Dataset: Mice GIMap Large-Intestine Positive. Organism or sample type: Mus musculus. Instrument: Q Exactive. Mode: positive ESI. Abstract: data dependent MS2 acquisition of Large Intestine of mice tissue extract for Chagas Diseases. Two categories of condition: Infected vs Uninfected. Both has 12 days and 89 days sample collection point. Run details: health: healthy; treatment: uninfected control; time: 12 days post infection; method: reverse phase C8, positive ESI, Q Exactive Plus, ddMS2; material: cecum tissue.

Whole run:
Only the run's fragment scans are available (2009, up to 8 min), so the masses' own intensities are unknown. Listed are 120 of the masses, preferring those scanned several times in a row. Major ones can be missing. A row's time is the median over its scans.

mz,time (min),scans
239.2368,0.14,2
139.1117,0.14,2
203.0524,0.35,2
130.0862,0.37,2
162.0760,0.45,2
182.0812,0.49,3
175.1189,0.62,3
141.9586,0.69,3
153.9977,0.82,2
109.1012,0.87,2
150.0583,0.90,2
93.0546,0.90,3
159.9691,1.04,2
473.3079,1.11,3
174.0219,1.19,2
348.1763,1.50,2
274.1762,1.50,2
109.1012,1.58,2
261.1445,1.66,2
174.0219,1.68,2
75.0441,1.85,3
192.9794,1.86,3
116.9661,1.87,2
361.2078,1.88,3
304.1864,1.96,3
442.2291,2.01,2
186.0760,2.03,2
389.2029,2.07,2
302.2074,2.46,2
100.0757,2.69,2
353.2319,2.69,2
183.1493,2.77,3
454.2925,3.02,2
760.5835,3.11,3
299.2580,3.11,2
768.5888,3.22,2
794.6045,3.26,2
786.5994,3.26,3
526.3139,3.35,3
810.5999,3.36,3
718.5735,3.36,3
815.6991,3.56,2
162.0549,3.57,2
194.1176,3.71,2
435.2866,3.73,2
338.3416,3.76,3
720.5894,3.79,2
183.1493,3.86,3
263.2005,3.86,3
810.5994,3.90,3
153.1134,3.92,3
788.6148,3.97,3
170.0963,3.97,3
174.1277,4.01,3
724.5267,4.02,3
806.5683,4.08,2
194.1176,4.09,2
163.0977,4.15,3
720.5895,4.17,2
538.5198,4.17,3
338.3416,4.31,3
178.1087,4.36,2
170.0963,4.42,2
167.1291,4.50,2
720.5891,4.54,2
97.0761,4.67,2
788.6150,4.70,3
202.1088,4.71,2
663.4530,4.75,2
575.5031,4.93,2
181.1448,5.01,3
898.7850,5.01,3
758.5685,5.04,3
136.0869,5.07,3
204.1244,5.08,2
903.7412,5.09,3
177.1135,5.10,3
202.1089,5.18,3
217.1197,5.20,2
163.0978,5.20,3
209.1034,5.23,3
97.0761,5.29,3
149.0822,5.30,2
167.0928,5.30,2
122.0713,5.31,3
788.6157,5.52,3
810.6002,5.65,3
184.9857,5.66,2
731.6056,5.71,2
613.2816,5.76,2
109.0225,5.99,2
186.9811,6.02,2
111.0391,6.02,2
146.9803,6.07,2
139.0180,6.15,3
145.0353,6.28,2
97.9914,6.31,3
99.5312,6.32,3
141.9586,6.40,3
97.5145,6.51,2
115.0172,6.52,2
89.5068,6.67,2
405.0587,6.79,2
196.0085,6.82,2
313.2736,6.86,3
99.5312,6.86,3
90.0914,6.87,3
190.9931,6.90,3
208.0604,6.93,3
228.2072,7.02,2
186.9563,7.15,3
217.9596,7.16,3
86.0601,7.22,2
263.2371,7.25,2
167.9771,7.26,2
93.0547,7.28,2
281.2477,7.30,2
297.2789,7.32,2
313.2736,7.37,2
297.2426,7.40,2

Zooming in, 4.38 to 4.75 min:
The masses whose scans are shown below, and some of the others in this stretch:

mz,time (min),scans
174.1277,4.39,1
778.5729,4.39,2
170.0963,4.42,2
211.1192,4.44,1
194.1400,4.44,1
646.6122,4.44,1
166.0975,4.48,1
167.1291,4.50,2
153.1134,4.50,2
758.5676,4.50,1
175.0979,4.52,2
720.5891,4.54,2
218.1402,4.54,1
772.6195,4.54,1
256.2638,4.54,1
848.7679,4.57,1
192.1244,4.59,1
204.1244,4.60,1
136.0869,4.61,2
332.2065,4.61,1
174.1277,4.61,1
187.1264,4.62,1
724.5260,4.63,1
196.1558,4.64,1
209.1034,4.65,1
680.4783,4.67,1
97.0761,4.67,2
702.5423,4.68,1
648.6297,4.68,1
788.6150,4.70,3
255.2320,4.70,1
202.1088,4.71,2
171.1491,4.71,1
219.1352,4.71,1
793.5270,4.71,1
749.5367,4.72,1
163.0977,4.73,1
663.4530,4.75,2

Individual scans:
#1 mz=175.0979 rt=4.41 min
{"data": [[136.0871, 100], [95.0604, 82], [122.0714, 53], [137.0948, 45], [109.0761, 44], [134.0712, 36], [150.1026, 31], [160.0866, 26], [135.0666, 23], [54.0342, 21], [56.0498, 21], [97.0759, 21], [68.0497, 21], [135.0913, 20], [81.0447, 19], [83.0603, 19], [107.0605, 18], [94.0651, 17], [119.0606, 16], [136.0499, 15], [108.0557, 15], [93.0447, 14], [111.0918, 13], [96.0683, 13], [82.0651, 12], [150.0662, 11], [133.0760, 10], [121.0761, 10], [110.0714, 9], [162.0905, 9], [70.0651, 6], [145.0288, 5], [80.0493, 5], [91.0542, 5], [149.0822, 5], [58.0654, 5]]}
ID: The ion is C9H11N4+. A better scan would help confirm this.
Peaks: 54.0342: C3H4N+; 56.0498: C3H6N+; 58.0654: C3H8N+; 68.0497: C4H6N+; 70.0651: C4H8N+; 80.0493: C5H6N+; 81.0447: C4H5N2+; 82.0651: C5H8N+; 83.0603: C4H7N2+; 91.0542: C7H7+; 93.0447: C5H5N2+; 94.0651: C6H8N+; 95.0604: C5H7N2+; 97.0759: C5H9N2+; 107.0605: C6H7N2+; 108.0557: C5H6N3+; 109.0761: C6H9N2+; 110.0714: C5H8N3+; 119.0606: C7H7N2+; 121.0761: C7H9N2+; 122.0714: C6H8N3+; 133.0760: C8H9N2+; 134.0712: C7H8N3+; 135.0666: C6H7N4+; 135.0913: C8H11N2+; 136.0871: C7H10N3+; 149.0822: C7H9N4+

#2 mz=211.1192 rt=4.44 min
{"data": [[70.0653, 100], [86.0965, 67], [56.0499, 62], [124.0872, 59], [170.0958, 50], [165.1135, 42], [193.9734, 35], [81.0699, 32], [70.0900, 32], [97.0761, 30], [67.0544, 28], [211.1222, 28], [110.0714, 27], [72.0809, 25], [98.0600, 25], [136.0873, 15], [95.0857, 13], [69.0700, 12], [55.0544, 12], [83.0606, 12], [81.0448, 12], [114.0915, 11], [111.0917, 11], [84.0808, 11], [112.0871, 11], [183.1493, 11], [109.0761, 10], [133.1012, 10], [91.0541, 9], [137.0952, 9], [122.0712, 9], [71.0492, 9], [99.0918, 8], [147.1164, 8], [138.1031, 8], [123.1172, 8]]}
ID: Ion formula probably C9H15N4O2+.
Peaks: 55.0544: C4H7+; 56.0499: C3H6N+; 67.0544: C5H7+; 69.0700: C5H9+; 70.0653: C4H8N+; 71.0492: C4H7O+; 72.0809: C4H10N+; 81.0448: C4H5N2+; 81.0699: C6H9+; 83.0606: C4H7N2+; 84.0808: C5H10N+; 86.0965: C5H12N+; 91.0541: C7H7+; 95.0857: C7H11+; 97.0761: C5H9N2+; 98.0600: C5H8NO+; 99.0918: C5H11N2+; 109.0761: C6H9N2+; 110.0714: C5H8N3+; 111.0917: C6H11N2+; 112.0871: C5H10N3+; 114.0915: C6H12NO+; 122.0712: C6H8N3+; 124.0872: C6H10N3+; 136.0873: C7H10N3+; 138.1031: C7H12N3+; 165.1135: C8H13N4+

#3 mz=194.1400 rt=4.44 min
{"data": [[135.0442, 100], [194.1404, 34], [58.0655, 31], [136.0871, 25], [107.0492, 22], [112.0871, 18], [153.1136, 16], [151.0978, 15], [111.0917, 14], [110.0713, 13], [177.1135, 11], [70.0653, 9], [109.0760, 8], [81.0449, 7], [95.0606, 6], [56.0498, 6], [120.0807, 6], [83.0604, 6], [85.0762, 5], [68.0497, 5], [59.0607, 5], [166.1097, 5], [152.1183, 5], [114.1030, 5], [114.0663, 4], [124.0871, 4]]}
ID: Ion formula probably C9H16N5+.
Peaks: 56.0498: C3H6N+; 58.0655: C3H8N+; 59.0607: C2H7N2+; 68.0497: C4H6N+; 70.0653: C4H8N+; 81.0449: C4H5N2+; 83.0604: C4H7N2+; 85.0762: C4H9N2+; 95.0606: C5H7N2+; 109.0760: C6H9N2+; 110.0713: C5H8N3+; 111.0917: C6H11N2+; 112.0871: C5H10N3+; 114.1030: C5H12N3+; 124.0871: C6H10N3+; 136.0871: C7H10N3+; 151.0978: C7H11N4+; 152.1183: C8H14N3+; 153.1136: C7H13N4+; 166.1097: C7H12N5+; 194.1404: precursor

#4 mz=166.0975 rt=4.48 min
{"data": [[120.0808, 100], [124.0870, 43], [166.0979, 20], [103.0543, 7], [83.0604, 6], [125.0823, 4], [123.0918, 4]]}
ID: Likely formula C8H11N3O ([M+H]+, ion C8H12N3O+).

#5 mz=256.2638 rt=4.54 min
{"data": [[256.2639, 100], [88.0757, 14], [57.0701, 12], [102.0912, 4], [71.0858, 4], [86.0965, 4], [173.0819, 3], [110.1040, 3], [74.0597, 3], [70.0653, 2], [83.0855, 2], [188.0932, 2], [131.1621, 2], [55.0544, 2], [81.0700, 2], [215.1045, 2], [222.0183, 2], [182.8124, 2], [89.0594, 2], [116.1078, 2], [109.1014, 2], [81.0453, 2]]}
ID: Likely formula C16H33NO ([M+H]+, ion C16H34NO+).
Chance of each structure for C16H33NO [M+H]+: 0.14 Palmitamide, CCCCCCCCCCCCCCCC(N)=O; 0.05 4-Dodecylmorpholine, CCCCCCCCCCCCN1CCOCC1; 0.81 none of these
Peaks: 55.0544: C4H7+; 57.0701: C4H9+; 70.0653: C4H8N+; 71.0858: C5H11+; 74.0597: C3H8NO+; 81.0700: C6H9+; 83.0855: C6H11+; 86.0965: C5H12N+; 88.0757: C4H10NO+; 102.0912: C5H12NO+; 109.1014: C8H13+; 116.1078: C6H14NO+; 256.2639: precursor

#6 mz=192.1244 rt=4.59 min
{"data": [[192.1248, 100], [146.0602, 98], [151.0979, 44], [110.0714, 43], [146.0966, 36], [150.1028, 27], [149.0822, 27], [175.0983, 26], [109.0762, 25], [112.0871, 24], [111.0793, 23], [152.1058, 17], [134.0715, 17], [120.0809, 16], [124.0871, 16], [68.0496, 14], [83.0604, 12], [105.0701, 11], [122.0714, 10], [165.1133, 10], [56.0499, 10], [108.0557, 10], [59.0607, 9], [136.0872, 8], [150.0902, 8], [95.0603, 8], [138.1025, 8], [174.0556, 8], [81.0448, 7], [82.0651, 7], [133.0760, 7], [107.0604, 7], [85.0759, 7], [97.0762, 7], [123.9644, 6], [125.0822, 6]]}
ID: Ion formula probably C9H14N5+.
Peaks: 56.0499: C3H6N+; 59.0607: C2H7N2+; 68.0496: C4H6N+; 81.0448: C4H5N2+; 82.0651: C5H8N+; 83.0604: C4H7N2+; 85.0759: C4H9N2+; 95.0603: C5H7N2+; 97.0762: C5H9N2+; 107.0604: C6H7N2+; 108.0557: C5H6N3+; 109.0762: C6H9N2+; 110.0714: C5H8N3+; 112.0871: C5H10N3+; 122.0714: C6H8N3+; 124.0871: C6H10N3+; 125.0822: C5H9N4+; 133.0760: C8H9N2+; 134.0715: C7H8N3+; 136.0872: C7H10N3+; 138.1025: C7H12N3+; 149.0822: C7H9N4+; 150.1028: C8H12N3+; 151.0979: C7H11N4+; 152.1058: C7H12N4+•; 165.1133: C8H13N4+; 175.0983: C9H11N4+; 192.1248: precursor

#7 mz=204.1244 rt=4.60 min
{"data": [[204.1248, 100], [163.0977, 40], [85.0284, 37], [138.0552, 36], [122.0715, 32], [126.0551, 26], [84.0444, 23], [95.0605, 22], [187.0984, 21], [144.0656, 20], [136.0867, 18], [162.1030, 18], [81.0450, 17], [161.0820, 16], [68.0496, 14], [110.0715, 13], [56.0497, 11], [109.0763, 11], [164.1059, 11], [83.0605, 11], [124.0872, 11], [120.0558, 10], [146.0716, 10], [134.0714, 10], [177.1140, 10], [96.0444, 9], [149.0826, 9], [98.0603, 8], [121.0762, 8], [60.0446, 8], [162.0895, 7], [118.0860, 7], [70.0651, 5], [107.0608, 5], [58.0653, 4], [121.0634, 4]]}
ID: Ion formula probably C10H14N5+.
Peaks: 56.0497: C3H6N+; 58.0653: C3H8N+; 68.0496: C4H6N+; 70.0651: C4H8N+; 81.0450: C4H5N2+; 83.0605: C4H7N2+; 95.0605: C5H7N2+; 107.0608: C6H7N2+; 109.0763: C6H9N2+; 110.0715: C5H8N3+; 120.0558: C6H6N3+; 121.0634: C6H7N3+•; 121.0762: C7H9N2+; 122.0715: C6H8N3+; 124.0872: C6H10N3+; 134.0714: C7H8N3+; 136.0867: C7H10N3+; 146.0716: C8H8N3+; 149.0826: C7H9N4+; 161.0820: C8H9N4+; 162.0895: C8H10N4+•; 162.1030: C9H12N3+; 163.0977: C8H11N4+; 164.1059: C8H12N4+•; 187.0984: C10H11N4+; 204.1248: precursor

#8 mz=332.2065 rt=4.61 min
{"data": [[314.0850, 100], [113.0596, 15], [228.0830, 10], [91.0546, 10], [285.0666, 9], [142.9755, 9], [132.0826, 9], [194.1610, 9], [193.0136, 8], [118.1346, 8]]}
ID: By mass alone: 113.0596 C6H9O2+, 91.0546 C7H7+.

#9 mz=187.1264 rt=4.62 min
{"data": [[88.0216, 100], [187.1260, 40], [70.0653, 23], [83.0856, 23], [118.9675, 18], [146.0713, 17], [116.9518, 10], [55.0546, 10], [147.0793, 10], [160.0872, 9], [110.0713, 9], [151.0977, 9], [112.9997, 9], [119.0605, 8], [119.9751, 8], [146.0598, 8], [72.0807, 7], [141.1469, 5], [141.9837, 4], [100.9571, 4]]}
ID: [M+H]+ of C9H18N2S; best candidate, uncertain: 3-cyclohexyl-1,1-dimethylthiourea, CN(C)C(=S)NC1CCCCC1.
Chance of each structure for C9H18N2S [M+H]+: 0.52 3-cyclohexyl-1,1-dimethylthiourea, CN(C)C(=S)NC1CCCCC1; 0.48 none of these
Peaks: 55.0546: C4H7+; 70.0653: C4H8N+; 72.0807: C4H10N+; 83.0856: C6H11+; 88.0216: C3H6NS+; 187.1260: precursor

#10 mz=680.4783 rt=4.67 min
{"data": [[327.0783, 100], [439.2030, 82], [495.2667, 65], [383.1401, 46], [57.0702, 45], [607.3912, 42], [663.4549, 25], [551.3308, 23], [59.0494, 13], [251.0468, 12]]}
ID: [M+NH4]+ of C42H63O4P, probably Tris(2,4-di-tert-butylphenyl)phosphate, CC(C)(C)c1ccc(OP(=O)(Oc2ccc(C(C)(C)C)cc2C(C)(C)C)Oc2ccc(C(C)(C)C)cc2C(C)(C)C)c(C(C)(C)C)c1.
Chance of each structure for C42H63O4P [M+NH4]+: 0.72 Tris(2,4-di-tert-butylphenyl)phosphate, CC(C)(C)c1ccc(OP(=O)(Oc2ccc(C(C)(C)C)cc2C(C)(C)C)Oc2ccc(C(C)(C)C)cc2C(C)(C)C)c(C(C)(C)C)c1; 0.28 none of these
Peaks: 57.0702: C4H9+; 59.0494: C3H7O+; 251.0468: C12H12O4P+; 327.0783: C18H16O4P+; 383.1401: C22H24O4P+; 439.2030: C26H32O4P+; 495.2667: C30H40O4P+; 607.3912: C38H56O4P+; 663.4549: C42H64O4P+

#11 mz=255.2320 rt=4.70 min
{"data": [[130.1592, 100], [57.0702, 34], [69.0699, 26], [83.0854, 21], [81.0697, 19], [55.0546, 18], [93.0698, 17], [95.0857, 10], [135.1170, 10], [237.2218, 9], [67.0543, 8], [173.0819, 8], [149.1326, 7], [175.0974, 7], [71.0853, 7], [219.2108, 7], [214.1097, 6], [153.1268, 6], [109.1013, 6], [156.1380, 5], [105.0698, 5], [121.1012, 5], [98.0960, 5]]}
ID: The ion is C16H31O2+. Likely class: Fatty Acyls.
Peaks: 55.0546: C4H7+; 57.0702: C4H9+; 67.0543: C5H7+; 69.0699: C5H9+; 71.0853: C5H11+; 81.0697: C6H9+; 83.0854: C6H11+; 93.0698: C7H9+; 95.0857: C7H11+; 105.0698: C8H9+; 109.1013: C8H13+; 121.1012: C9H13+; 135.1170: C10H15+; 153.1268: C10H17O+; 219.2108: C16H27+; 237.2218: C16H29O+

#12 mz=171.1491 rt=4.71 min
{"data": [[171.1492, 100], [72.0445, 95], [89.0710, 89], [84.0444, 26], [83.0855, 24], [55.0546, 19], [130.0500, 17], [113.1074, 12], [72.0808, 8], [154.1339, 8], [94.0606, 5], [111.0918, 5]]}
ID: Likely formula C9H18N2O ([M+H]+, ion C9H19N2O+).
Chance of each structure for C9H18N2O [M+H]+: 0.44 3-Cyclohexyl-1,1-dimethylurea, CN(C)C(=O)NC1CCCCC1; 0.56 none of these
Peaks: 55.0546: C4H7+; 72.0445: C3H6NO+; 72.0808: C4H10N+; 83.0855: C6H11+; 84.0444: C4H6NO+; 89.0710: C3H9N2O+; 111.0918: C6H11N2+; 113.1074: C6H13N2+; 171.1492: precursor

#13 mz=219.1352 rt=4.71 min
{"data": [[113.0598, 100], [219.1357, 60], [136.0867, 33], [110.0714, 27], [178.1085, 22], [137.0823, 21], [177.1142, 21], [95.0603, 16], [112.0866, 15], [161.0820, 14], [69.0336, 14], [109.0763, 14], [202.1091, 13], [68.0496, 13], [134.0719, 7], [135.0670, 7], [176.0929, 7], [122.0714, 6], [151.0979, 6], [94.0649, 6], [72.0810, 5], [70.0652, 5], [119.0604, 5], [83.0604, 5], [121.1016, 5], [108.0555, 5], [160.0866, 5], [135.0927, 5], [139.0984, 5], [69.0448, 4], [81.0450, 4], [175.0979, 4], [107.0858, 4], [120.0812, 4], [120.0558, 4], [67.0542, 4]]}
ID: Ion formula probably C10H15N6+.
Chance of each structure for C10H14N6 [M+H]+: 0.19 1,4,7-triazecane-1,4,7-tricarbonitrile, N#CN1CCCN(C#N)CCN(C#N)CC1; 0.81 none of these
Peaks: 67.0542: C5H7+; 68.0496: C4H6N+; 69.0448: C3H5N2+; 70.0652: C4H8N+; 72.0810: C4H10N+; 81.0450: C4H5N2+; 83.0604: C4H7N2+; 94.0649: C6H8N+; 95.0603: C5H7N2+; 108.0555: C5H6N3+; 109.0763: C6H9N2+; 110.0714: C5H8N3+; 112.0866: C5H10N3+; 119.0604: C7H7N2+; 120.0558: C6H6N3+; 122.0714: C6H8N3+; 134.0719: C7H8N3+; 135.0670: C6H7N4+; 135.0927: C8H11N2+; 136.0867: C7H10N3+; 137.0823: C6H9N4+; 139.0984: C6H11N4+; 151.0979: C7H11N4+; 160.0866: C9H10N3+; 161.0820: C8H9N4+; 175.0979: C9H11N4+; 176.0929: C8H10N5+; 178.1085: C8H12N5+; 202.1091: C10H12N5+; 219.1357: precursor

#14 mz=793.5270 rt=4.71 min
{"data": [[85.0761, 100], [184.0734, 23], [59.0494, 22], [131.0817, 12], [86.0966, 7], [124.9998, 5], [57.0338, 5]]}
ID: By mass alone: 131.0817 C5H11N2O2+, 86.0966 C5H12N+, 85.0761 C4H9N2+, 59.0494 C3H7O+.

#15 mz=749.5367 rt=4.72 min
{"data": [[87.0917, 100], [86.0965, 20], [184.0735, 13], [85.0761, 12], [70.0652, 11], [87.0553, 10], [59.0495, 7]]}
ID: By mass alone: 87.0917 C4H11N2+, 87.0553 C3H7N2O+, 86.0965 C5H12N+, 85.0761 C4H9N2+, 70.0652 C4H8N+, 59.0495 C3H7O+.

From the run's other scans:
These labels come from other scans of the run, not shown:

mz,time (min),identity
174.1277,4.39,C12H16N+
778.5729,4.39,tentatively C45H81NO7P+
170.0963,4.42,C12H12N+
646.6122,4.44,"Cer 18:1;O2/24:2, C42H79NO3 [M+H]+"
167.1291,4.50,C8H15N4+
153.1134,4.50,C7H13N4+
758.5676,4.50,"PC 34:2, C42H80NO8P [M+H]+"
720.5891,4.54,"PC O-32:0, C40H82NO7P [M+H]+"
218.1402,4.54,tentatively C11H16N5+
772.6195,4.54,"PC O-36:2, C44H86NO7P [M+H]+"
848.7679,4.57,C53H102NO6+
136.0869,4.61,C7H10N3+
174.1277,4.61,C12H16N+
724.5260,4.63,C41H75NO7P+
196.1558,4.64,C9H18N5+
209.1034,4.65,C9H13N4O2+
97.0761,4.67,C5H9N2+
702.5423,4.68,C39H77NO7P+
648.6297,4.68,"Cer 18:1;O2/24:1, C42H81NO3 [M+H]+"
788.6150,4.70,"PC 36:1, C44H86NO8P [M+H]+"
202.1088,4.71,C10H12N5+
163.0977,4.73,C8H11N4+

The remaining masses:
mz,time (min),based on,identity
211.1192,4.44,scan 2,tentatively C9H15N4O2+
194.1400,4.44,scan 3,tentatively C9H16N5+
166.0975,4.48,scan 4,probably C8H11N3O [M+H]+
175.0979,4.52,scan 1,probably C9H11N4+
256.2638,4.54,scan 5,probably C16H33NO [M+H]+
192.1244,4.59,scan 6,tentatively C9H14N5+
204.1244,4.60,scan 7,tentatively C10H14N5+
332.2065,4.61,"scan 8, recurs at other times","unknown (perhaps background, or a peak's tail)"
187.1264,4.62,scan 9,"tentatively 3-cyclohexyl-1,1-dimethylthiourea, C9H18N2S [M+H]+"
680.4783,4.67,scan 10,"likely Tris(2,4-di-tert-butylphenyl)phosphate, C42H63O4P [M+NH4]+, usually a lab contaminant"
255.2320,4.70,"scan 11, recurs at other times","C16H31O2+ (perhaps background, or a peak's tail)"
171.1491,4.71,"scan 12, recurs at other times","probably C9H18N2O [M+H]+ (perhaps background, or a peak's tail)"
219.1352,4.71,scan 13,tentatively C10H15N6+
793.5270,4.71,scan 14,unknown
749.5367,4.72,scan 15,unknown
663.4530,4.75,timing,"probably [M+H]+ of the molecule that gives 680.4783 (likely Tris(2,4-di-tert-butylphenyl)phosphate), usually a lab contaminant"

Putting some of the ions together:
- At 4.67 min, 2 masses probably come from one molecule, likely Tris(2,4-di-tert-butylphenyl)phosphate (C42H63O4P), usually a lab contaminant: 680.4783 [M+NH4]+ and 663.4530 [M+H]+.